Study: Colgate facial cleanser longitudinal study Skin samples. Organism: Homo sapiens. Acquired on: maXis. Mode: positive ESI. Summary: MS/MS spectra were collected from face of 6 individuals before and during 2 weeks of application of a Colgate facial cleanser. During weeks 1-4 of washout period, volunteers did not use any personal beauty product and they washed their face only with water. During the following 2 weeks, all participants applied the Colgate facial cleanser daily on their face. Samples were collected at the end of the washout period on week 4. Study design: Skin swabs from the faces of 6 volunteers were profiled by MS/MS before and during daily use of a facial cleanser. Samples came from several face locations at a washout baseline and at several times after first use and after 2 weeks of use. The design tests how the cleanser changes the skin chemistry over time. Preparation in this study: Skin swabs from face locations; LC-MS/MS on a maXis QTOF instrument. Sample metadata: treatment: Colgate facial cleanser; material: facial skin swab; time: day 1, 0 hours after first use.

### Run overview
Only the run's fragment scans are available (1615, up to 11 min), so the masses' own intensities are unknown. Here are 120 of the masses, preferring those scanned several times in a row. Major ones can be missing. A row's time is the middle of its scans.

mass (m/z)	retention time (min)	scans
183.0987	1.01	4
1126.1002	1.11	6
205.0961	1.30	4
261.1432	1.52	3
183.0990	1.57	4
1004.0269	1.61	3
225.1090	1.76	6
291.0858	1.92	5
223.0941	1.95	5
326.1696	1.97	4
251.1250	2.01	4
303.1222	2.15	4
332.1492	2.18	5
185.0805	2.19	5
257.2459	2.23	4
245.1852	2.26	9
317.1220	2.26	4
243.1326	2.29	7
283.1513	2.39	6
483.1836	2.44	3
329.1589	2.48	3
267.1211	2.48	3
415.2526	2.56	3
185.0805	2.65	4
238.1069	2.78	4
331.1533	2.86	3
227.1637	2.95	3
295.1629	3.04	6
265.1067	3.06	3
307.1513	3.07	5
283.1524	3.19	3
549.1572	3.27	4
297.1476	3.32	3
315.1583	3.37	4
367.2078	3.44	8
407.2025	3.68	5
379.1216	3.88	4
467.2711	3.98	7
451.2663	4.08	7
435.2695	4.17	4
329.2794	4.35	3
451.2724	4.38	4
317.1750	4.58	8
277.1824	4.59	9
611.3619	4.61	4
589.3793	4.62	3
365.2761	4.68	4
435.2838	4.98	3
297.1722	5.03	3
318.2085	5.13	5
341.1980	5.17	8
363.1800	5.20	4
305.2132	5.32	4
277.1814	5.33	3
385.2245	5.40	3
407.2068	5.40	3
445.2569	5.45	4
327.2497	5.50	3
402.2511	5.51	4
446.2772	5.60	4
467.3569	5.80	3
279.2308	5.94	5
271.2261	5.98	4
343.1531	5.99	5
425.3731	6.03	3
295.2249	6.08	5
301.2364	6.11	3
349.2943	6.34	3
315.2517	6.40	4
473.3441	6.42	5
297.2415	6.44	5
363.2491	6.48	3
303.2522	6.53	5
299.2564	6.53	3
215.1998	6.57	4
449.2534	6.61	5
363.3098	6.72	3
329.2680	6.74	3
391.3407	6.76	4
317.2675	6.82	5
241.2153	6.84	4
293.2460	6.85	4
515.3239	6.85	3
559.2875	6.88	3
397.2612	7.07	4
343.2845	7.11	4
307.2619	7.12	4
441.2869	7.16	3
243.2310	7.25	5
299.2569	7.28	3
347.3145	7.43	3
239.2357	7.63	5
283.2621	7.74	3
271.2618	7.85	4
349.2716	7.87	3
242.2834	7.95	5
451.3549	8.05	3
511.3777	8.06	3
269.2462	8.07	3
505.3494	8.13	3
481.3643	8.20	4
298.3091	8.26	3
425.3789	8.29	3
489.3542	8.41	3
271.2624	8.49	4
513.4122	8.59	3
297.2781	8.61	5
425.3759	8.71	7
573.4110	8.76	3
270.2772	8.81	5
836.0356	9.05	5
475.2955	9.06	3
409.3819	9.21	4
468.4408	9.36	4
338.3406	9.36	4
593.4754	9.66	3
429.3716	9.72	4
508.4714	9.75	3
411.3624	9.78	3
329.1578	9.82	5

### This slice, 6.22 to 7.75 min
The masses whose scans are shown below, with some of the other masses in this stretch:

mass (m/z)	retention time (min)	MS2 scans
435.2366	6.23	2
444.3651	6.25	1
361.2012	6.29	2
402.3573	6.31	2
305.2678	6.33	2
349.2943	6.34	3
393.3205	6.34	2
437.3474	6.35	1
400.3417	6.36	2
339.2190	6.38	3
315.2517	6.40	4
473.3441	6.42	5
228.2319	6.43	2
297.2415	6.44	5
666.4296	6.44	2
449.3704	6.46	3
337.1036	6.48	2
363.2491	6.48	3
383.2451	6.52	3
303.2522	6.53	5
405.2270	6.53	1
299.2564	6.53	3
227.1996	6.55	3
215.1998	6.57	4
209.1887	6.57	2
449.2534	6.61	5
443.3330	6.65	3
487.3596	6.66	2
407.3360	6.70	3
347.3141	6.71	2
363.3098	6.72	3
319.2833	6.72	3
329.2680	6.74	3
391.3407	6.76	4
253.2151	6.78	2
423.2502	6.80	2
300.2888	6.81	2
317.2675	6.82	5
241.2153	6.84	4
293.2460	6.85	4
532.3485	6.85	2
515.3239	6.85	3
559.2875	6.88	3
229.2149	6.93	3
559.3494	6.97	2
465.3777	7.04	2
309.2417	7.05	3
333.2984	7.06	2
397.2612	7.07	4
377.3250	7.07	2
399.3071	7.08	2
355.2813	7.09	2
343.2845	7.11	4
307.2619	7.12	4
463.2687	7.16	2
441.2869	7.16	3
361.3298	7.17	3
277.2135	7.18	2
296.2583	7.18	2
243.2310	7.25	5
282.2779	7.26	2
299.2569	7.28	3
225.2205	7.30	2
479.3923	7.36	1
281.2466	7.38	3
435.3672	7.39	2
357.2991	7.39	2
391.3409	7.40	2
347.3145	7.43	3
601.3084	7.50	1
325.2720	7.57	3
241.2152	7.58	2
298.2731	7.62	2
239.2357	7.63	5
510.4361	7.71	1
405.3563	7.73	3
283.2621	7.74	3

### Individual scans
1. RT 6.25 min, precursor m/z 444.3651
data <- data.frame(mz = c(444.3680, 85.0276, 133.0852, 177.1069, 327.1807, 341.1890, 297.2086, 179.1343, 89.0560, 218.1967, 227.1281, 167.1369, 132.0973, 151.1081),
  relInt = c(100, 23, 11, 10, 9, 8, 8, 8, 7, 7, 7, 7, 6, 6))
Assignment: Best ion formula, uncertain: C25H50NO5+. This scan alone may not settle the call.

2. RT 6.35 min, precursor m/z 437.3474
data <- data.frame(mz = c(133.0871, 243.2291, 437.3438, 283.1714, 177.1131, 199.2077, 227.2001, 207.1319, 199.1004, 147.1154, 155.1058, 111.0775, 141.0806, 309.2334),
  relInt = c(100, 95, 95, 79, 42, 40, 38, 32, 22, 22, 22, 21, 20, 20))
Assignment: Best ion formula, uncertain: C23H49O7+. Much of the strong signal is not assigned to this ion.

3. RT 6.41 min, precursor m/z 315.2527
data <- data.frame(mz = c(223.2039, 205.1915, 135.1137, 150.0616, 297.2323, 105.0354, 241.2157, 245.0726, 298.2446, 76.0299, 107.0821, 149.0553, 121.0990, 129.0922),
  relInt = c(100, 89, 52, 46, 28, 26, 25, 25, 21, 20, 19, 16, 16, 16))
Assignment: Likely the lipid MG 15:1 (C18H34O4, [M+H]+). Much of the strong signal is not assigned to this ion.

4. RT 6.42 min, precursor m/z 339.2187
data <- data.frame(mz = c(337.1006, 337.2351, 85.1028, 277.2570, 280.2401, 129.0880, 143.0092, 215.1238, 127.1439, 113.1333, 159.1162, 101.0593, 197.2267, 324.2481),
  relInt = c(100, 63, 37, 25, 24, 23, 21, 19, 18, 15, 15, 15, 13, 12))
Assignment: Best ion formula, uncertain: C16H35O5S+. This scan alone may not settle the call. Much of the strong signal is not assigned to this ion.

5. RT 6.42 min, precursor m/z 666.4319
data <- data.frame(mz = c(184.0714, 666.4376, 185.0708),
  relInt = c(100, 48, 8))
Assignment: Best ion formula, uncertain: C33H65NO10P+.

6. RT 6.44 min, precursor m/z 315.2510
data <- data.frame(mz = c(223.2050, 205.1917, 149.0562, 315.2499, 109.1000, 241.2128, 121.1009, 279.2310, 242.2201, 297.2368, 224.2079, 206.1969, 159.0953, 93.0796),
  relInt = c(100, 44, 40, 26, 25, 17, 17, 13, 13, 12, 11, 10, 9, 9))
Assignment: Tentatively the lipid MG 15:1 (C18H34O4, [M+H]+). This scan alone may not settle the call.
Annotated peaks:
  315.2499 = C18H35O4+ (precursor)
  279.2310 = C18H31O2+ (loss of 2 H2O)
  223.2050 = C15H27O+ (loss of C3H8O3)
  121.1009 = C9H13+
  109.1000 = C8H13+

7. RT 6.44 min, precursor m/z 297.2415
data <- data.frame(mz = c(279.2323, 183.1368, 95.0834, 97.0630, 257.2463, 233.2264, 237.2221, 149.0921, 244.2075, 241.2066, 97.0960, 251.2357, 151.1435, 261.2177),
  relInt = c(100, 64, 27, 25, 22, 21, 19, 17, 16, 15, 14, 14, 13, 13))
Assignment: C18H33O3+; most likely C18H32O3 as [M+H]+. No structure assigned.
Annotated peaks:
  279.2323 = C18H31O2+ (loss of H2O)
  251.2357 = C17H31O+ (loss of CH2O2)
  237.2221 = C16H29O+ (loss of C2H4O2)
  233.2264 = C17H29+ (loss of CH2O2 + H2O)
  183.1368 = C11H19O2+

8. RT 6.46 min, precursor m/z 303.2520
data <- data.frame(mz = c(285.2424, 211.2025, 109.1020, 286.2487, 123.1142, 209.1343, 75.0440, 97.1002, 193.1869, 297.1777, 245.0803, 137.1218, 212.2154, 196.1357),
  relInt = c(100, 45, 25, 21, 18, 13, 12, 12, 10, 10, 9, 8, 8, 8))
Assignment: Tentatively the lipid MG 14:0 (C17H34O4, [M+H]+). This scan alone may not settle the call.
Annotated peaks:
  285.2424 = C17H33O3+ (loss of H2O)
  109.1020 = C8H13+
  97.1002 = C7H13+
  75.0440 = C3H7O2+

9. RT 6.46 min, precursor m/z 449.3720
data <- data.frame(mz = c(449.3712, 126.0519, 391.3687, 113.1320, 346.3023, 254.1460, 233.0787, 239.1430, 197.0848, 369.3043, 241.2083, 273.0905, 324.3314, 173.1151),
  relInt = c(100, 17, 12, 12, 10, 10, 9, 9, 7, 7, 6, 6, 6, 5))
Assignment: Composition C25H50N2NaO3+; not identified further. Another ion of the same compound would help confirm this.

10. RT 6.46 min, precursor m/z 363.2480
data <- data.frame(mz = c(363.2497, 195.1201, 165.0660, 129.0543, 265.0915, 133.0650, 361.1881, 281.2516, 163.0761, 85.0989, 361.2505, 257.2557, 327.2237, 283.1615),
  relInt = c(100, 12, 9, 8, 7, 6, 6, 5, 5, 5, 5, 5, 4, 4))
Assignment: Best ion formula, uncertain: C20H36NaO4+. This scan alone may not settle the call.

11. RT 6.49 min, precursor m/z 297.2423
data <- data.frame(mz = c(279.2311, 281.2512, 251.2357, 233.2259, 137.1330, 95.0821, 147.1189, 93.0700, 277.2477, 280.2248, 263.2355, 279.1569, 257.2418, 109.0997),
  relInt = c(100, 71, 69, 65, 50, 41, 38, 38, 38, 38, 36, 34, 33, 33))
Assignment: Neutral losses: H2O to 279.2311, CH2O2 to 251.2357, CH2O2 + H2O to 233.2259. By mass alone: 137.1330 C10H17+, 93.0700 C7H9+.

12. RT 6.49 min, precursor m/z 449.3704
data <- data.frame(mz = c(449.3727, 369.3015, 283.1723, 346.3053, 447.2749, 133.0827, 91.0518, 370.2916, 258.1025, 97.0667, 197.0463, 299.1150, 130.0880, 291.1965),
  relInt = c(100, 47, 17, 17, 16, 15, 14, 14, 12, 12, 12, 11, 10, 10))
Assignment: Composition C25H50N2NaO3+; not identified further. Another ion of the same compound would help confirm this.

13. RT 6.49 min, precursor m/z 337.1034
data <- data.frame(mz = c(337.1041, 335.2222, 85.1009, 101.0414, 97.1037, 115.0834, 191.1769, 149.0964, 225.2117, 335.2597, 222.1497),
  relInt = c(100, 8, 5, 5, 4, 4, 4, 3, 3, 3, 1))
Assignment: Best ion formula, uncertain: C18H18NaO5+. Another ion of the same compound would help confirm this.

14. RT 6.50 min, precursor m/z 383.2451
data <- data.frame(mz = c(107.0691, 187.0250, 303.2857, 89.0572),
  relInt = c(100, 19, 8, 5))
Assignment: Tentatively 2-(2-tetradecoxyethoxy)ethyl hydrogen sulfate, CCCCCCCCCCCCCCOCCOCCOS(=O)(=O)O or a related isomer (C18H38O6S, [M+H]+). Likely class: Organic sulfuric acids and derivatives. This scan alone may not settle the call.
Annotated peaks:
  107.0691 = C4H11O3+

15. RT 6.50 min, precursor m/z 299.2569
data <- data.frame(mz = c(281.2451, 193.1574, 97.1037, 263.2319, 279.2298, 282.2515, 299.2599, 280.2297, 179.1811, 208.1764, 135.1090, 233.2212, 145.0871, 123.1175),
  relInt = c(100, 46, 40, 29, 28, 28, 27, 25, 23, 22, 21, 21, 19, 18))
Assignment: Composition C18H35O3+; not identified further.

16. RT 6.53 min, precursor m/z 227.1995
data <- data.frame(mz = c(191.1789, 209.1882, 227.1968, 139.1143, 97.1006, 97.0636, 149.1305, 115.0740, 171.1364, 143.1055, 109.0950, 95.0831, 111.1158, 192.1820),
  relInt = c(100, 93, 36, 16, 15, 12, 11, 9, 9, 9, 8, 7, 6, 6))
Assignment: Tentatively delta-Tetradecalactone, CCCCCCCCCC1CCCC(=O)O1 or a related isomer (C14H26O2, [M+H]+).
Annotated peaks:
  209.1882 = C14H25O+ (loss of H2O)
  191.1789 = C14H23+ (loss of 2 H2O)
  171.1364 = C10H19O2+ (loss of C4H8)
  143.1055 = C8H15O2+ (loss of C6H12)
  115.0740 = C6H11O2+
  111.1158 = C8H15+
  97.1006 = C7H13+
  97.0636 = C6H9O+
Chance of each structure for C14H26O2 [M+H]+:
  delta-Tetradecalactone, CCCCCCCCCC1CCCC(=O)O1 (0.36)
  gamma-Tetradecalactone, CCCCCCCCCCC1CCC(=O)O1 (0.07)
  8-heptyloxocan-2-one, CCCCCCCC1CCCCCC(=O)O1 (0.04)
  other (0.53)

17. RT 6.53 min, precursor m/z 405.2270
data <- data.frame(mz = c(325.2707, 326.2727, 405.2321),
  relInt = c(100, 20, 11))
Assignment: Elutes with scan 14, and the two masses fit one molecule, C18H38O6S, as [M+H]+ there and [M+Na]+ here. The ion is then C18H38NaO6S+.
Annotated peaks:
  405.2321 = C18H38NaO6S+ (precursor)
  325.2707 = C18H38NaO3+ (loss of SO3)
Chance of each structure for C18H38O6S [M+Na]+:
  2-(2-tetradecoxyethoxy)ethyl hydrogen sulfate, CCCCCCCCCCCCCCOCCOCCOS(=O)(=O)O (0.43)
  other (0.57)

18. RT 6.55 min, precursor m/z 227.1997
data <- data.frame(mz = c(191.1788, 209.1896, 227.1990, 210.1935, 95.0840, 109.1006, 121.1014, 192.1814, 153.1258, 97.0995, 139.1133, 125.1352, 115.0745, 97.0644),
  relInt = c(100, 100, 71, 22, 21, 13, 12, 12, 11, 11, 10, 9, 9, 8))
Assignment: Tentatively delta-Tetradecalactone, CCCCCCCCCC1CCCC(=O)O1 or a related isomer (C14H26O2, [M+H]+).
Annotated peaks:
  227.1990 = C14H27O2+ (precursor)
  209.1896 = C14H25O+ (loss of H2O)
  191.1788 = C14H23+ (loss of 2 H2O)
  121.1014 = C9H13+
  115.0745 = C6H11O2+
  109.1006 = C8H13+
  97.0644 = C6H9O+
Chance of each structure for C14H26O2 [M+H]+:
  delta-Tetradecalactone, CCCCCCCCCC1CCCC(=O)O1 (0.36)
  gamma-Tetradecalactone, CCCCCCCCCCC1CCC(=O)O1 (0.07)
  8-heptyloxocan-2-one, CCCCCCCC1CCCCCC(=O)O1 (0.04)
  other (0.53)

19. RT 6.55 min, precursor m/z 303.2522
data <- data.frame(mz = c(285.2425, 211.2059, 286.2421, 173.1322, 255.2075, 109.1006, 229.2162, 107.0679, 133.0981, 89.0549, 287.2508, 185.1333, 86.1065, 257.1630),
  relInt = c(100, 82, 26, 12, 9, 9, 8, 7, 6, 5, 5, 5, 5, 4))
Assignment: Tentatively the lipid MG 14:0 (C17H34O4, [M+H]+). This scan alone may not settle the call.
Annotated peaks:
  285.2425 = C17H33O3+ (loss of H2O)
  229.2162 = C14H29O2+ (loss of C3H6O2)
  211.2059 = C14H27O+ (loss of C3H8O3)
  109.1006 = C8H13+

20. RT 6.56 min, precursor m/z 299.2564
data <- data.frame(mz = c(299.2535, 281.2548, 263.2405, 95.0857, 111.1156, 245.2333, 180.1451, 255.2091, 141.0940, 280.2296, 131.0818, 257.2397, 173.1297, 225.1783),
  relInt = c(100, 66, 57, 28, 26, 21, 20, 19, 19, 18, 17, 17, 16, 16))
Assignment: By mass alone: 111.1156 C8H15+, 95.0857 C7H11+.

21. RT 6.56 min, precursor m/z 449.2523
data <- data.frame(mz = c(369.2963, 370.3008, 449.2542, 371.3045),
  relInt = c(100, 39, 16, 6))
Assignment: Likely 2-[2-(2-tetradecoxyethoxy)ethoxy]ethyl hydrogen sulfate, CCCCCCCCCCCCCCOCCOCCOCCOS(=O)(=O)O or a close isomer (C20H42O7S, [M+Na]+). Likely class: Organic sulfuric acids and derivatives.
Annotated peaks:
  449.2542 = C20H42NaO7S+ (precursor)
  369.2963 = C20H42NaO4+ (loss of SO3)

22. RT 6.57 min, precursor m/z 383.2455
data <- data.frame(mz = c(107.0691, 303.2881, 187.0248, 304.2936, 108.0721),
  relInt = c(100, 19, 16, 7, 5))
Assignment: Likely 2-(2-tetradecoxyethoxy)ethyl hydrogen sulfate, CCCCCCCCCCCCCCOCCOCCOS(=O)(=O)O or a close isomer (C18H38O6S, [M+H]+).
Annotated peaks:
  303.2881 = C18H39O3+ (loss of SO3)
  107.0691 = C4H11O3+

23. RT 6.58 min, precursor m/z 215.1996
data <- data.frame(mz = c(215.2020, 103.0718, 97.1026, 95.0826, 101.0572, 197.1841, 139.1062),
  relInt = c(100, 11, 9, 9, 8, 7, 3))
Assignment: Composition C13H27O2+; not identified further.

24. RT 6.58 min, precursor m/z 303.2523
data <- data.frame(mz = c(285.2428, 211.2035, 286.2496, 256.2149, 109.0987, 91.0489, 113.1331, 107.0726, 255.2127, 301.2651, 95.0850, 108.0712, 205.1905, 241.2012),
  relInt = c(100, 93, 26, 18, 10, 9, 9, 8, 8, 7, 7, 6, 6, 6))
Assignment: Tentatively the lipid MG 14:0 (C17H34O4, [M+H]+). This scan alone may not settle the call.
Annotated peaks:
  285.2428 = C17H33O3+ (loss of H2O)
  113.1331 = C8H17+
  95.0850 = C7H11+

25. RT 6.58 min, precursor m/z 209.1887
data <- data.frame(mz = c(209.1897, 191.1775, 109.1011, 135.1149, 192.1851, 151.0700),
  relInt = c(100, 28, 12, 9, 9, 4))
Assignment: Appears at about the same time as scan 16, and together they fit one molecule, C14H26O2, as [M+H]+ there and [M+H-H2O]+ here. So this ion is probably C14H25O+.
Annotated peaks:
  209.1897 = C14H25O+ (precursor)
  191.1775 = C14H23+ (loss of H2O)
  109.1011 = C8H13+

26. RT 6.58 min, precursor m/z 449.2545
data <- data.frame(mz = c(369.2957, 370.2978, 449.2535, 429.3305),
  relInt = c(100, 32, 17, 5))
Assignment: Likely 2-[2-(2-tetradecoxyethoxy)ethoxy]ethyl hydrogen sulfate, CCCCCCCCCCCCCCOCCOCCOCCOS(=O)(=O)O or a close isomer (C20H42O7S, [M+Na]+).
Annotated peaks:
  449.2535 = C20H42NaO7S+ (precursor)
  369.2957 = C20H42NaO4+ (loss of SO3)

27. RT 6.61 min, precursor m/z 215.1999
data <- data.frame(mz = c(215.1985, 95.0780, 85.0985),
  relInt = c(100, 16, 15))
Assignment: Best ion formula, uncertain: C13H27O2+. This scan alone may not settle the call.

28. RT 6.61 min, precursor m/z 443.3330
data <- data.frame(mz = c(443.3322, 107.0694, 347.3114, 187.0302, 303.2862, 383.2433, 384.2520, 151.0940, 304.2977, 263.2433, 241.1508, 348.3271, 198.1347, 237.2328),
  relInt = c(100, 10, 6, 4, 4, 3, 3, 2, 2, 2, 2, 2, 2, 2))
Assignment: Best ion formula, uncertain: C23H48NaO6+. Another ion of the same compound would help confirm this.

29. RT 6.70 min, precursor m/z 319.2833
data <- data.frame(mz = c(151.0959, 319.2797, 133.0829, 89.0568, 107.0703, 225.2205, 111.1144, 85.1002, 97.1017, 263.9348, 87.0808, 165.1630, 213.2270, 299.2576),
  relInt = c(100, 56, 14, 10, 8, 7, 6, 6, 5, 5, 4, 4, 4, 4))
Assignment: Formula C18H38O4, ion [M+H]+. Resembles Triethylene Glycol Monododecyl Ether (CCCCCCCCCCCCOCCOCCOCCO) but not peak for peak; possibly an isomer. Branching and double-bond position are not determined by this spectrum.
Annotated peaks:
  151.0959 = C6H15O4+
  107.0703 = C4H11O3+
  97.1017 = C7H13+
  85.1002 = C6H13+

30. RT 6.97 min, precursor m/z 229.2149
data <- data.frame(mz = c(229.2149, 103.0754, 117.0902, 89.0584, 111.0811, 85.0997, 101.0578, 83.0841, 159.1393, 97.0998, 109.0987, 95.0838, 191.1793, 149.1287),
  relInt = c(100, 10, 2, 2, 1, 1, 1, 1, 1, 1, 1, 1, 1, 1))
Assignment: Composition C14H29O2+; not identified further. Likely class: Fatty Acyls. May be an in-source fragment.
Annotated peaks:
  229.2149 = C14H29O2+ (precursor)
  117.0902 = C6H13O2+
  111.0811 = C7H11O+
  103.0754 = C5H11O2+
  97.0998 = C7H13+
  85.0997 = C6H13+
  83.0841 = C6H11+

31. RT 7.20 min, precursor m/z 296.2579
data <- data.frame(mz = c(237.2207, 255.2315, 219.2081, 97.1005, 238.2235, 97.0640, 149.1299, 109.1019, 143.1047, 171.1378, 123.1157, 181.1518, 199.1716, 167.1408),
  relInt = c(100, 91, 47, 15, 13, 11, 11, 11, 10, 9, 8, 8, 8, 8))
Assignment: Composition C18H34NO2+; not identified further. Another ion of the same compound would help confirm this.
Annotated peaks:
  255.2315 = C16H31O2+ (loss of C2H3N)
  237.2207 = C16H29O+ (loss of C2H5NO)
  171.1378 = C10H19O2+
  123.1157 = C9H15+
  109.1019 = C8H13+
  97.1005 = C7H13+
  97.0640 = C6H9O+

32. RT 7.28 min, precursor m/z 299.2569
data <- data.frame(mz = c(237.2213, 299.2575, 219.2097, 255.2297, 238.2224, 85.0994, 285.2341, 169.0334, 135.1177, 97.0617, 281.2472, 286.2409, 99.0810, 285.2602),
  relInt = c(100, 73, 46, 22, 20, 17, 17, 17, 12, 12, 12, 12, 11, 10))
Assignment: Composition C18H35O3+; not identified further.
Annotated peaks:
  299.2575 = C18H35O3+ (precursor)
  281.2472 = C18H33O2+ (loss of H2O)
  255.2297 = C16H31O2+ (loss of C2H4O)
  237.2213 = C16H29O+ (loss of C2H6O2)
  219.2097 = C16H27+
  135.1177 = C10H15+
  99.0810 = C6H11O+

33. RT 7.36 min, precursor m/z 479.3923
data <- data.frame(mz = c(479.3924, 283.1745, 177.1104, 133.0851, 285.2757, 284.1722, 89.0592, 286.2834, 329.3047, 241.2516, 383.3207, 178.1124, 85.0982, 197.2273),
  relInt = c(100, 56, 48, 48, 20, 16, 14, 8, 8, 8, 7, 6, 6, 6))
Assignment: C26H55O7+; most likely C26H54O7 as [M+H]+. No structure assigned.
Annotated peaks:
  479.3924 = C26H55O7+ (precursor)
  329.3047 = C20H41O3+
  283.1745 = C12H27O7+
  241.2516 = C16H33O+
  197.2273 = C14H29+
Chance of each structure for C26H54O7 [M+H]+:
  3,6,9,12,15,18-Hexaoxadotriacontan-1-ol, CCCCCCCCCCCCCCOCCOCCOCCOCCOCCOCCO (0.47)
  other (0.53)

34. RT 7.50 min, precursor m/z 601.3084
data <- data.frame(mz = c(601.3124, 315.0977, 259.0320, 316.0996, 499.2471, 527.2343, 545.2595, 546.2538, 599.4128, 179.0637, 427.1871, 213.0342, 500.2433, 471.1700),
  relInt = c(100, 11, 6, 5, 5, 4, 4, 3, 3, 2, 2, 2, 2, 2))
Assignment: Composition C28H51NaO10P+; not identified further. This scan alone may not settle the call.

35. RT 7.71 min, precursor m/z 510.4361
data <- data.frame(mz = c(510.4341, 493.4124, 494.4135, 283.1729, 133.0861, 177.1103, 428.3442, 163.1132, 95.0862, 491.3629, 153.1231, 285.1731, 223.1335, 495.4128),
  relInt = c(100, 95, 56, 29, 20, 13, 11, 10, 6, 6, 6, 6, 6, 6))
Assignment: Composition C27H60NO7+; not identified further. Another ion of the same compound would help confirm this.
Annotated peaks:
  510.4341 = C27H60NO7+ (precursor)
  493.4124 = C27H57O7+ (loss of NH3)
  283.1729 = C12H27O7+
  223.1335 = C13H19O3+
  95.0862 = C7H11+

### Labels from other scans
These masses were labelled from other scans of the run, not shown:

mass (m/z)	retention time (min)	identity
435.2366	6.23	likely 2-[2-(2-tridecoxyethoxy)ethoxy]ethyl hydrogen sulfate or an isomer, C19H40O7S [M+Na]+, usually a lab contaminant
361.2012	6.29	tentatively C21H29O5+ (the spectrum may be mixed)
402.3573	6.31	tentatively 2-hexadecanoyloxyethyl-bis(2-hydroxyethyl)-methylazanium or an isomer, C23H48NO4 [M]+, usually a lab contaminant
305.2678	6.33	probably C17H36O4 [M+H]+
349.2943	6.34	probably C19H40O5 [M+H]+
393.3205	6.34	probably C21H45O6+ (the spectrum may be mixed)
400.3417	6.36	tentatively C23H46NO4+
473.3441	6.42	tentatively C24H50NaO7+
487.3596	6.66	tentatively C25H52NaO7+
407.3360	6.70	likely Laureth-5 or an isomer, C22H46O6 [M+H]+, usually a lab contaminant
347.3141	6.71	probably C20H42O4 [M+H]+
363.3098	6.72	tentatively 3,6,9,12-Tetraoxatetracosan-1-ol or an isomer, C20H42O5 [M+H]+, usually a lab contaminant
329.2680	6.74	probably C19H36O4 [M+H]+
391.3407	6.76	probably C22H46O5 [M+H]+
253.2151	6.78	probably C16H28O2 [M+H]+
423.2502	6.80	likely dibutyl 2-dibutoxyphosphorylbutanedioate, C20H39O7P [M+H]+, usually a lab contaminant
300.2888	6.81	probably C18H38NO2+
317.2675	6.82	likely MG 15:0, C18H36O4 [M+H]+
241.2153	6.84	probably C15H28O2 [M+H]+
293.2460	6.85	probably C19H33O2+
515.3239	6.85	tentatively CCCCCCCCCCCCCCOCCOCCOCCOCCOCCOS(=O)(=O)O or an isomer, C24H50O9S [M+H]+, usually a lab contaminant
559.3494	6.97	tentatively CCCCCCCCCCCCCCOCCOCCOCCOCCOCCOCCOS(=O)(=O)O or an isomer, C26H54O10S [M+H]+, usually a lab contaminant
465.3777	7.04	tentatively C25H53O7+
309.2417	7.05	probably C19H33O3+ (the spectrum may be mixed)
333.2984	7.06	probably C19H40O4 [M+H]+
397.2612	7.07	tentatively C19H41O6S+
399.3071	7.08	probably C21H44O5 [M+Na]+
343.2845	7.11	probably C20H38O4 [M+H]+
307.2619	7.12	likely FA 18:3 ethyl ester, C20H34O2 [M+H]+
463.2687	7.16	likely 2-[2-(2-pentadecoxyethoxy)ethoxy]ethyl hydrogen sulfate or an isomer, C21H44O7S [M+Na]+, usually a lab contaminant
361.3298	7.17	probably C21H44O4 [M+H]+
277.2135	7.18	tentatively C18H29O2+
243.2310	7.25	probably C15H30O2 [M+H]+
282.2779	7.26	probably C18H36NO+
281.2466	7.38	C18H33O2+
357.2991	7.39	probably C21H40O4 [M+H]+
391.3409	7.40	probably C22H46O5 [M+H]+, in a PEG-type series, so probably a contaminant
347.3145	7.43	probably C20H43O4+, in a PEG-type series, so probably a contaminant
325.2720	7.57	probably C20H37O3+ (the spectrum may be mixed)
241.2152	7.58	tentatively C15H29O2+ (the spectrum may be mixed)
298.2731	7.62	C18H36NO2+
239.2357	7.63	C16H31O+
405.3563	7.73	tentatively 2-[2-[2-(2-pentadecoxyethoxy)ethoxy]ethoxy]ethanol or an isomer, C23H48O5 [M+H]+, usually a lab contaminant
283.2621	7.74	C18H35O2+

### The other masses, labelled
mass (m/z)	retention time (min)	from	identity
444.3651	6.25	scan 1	tentatively C25H50NO5+
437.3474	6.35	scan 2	tentatively C23H49O7+ (the spectrum may be mixed)
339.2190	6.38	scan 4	tentatively C16H35O5S+ (the spectrum may be mixed)
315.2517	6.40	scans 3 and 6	likely MG 15:1, C18H34O4 [M+H]+ (the spectrum may be mixed)
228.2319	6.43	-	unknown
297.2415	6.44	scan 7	probably C18H32O3 [M+H]+
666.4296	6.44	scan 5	tentatively C33H65NO10P+
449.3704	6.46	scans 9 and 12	probably C25H50N2NaO3+
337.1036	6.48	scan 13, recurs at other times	tentatively C18H18NaO5+ (perhaps background, or a peak's tail)
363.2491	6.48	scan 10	tentatively C20H36NaO4+
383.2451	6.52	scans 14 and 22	likely 2-(2-tetradecoxyethoxy)ethyl hydrogen sulfate or an isomer, C18H38O6S [M+H]+, usually a lab contaminant
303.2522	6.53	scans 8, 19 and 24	tentatively MG 14:0, C17H34O4 [M+H]+
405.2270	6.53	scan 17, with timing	probably [M+Na]+ of the molecule that gives 383.2451 (C18H38O6S), usually a lab contaminant
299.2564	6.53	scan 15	probably C18H35O3+
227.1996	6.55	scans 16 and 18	tentatively delta-Tetradecalactone or an isomer, C14H26O2 [M+H]+
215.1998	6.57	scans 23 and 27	probably C13H27O2+
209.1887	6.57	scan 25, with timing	probably [M+H-H2O]+ of the molecule that gives 227.1996 (tentatively delta-Tetradecalactone or an isomer)
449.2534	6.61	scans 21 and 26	likely 2-[2-(2-tetradecoxyethoxy)ethoxy]ethyl hydrogen sulfate or an isomer, C20H42O7S [M+Na]+, usually a lab contaminant
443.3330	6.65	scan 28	tentatively C23H48NaO6+
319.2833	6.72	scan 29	tentatively Triethylene Glycol Monododecyl Ether or an isomer, C18H38O4 [M+H]+, usually a lab contaminant
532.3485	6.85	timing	probably [M+NH4]+ of the molecule that gives 515.3239 (tentatively CCCCCCCCCCCCCCOCCOCCOCCOCCOCCOS(=O)(=O)O or an isomer), usually a lab contaminant
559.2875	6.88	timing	probably [M+2Na-H]+ of the molecule that gives 515.3239 (tentatively CCCCCCCCCCCCCCOCCOCCOCCOCCOCCOS(=O)(=O)O or an isomer), usually a lab contaminant
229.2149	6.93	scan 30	C14H29O2+
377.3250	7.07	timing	probably [M+H]+ of the molecule that gives 399.3071 (C21H44O5)
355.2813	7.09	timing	probably [M+Na]+ of the molecule that gives 333.2984 (C19H40O4)
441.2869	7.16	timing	probably [M+H]+ of the molecule that gives 463.2687 (C21H44O7S), usually a lab contaminant
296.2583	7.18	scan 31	probably C18H34NO2+
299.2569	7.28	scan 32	C18H35O3+
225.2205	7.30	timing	probably [M+H-H2O]+ of the molecule that gives 243.2310 (C15H30O2)
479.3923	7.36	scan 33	probably C26H54O7 [M+H]+, in a PEG-type series, so probably a contaminant
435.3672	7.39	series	likely an ethoxylated polymer, in a series 44.026 Da apart in neutral mass
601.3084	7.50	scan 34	probably C28H51NaO10P+
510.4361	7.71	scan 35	probably C27H60NO7+

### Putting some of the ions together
- At 6.52 min, 2 masses probably come from one molecule, likely 2-(2-tetradecoxyethoxy)ethyl hydrogen sulfate or an isomer (C18H38O6S), usually a lab contaminant: 383.2451 [M+H]+ and 405.2270 [M+Na]+.
- At 6.55 min, 2 masses probably come from one molecule, tentatively delta-Tetradecalactone or an isomer (C14H26O2): 227.1996 [M+H]+ and 209.1887 [M+H-H2O]+.
- At 6.85 min, 3 masses probably come from one molecule, tentatively CCCCCCCCCCCCCCOCCOCCOCCOCCOCCOS(=O)(=O)O or an isomer (C24H50O9S), usually a lab contaminant: 515.3239 [M+H]+, 532.3485 [M+NH4]+ and 559.2875 [M+2Na-H]+.
- At 7.06 min, 2 masses probably come from one molecule, C19H40O4: 333.2984 [M+H]+ and 355.2813 [M+Na]+.
- At 7.08 min, 2 masses probably come from one molecule, C21H44O5: 399.3071 [M+Na]+ and 377.3250 [M+H]+.
- At 7.16 min, 2 masses probably come from one molecule, likely 2-[2-(2-pentadecoxyethoxy)ethoxy]ethyl hydrogen sulfate or an isomer (C21H44O7S), usually a lab contaminant: 463.2687 [M+Na]+ and 441.2869 [M+H]+.
- At 7.25 min, 2 masses probably come from one molecule, C15H30O2: 243.2310 [M+H]+ and 225.2205 [M+H-H2O]+.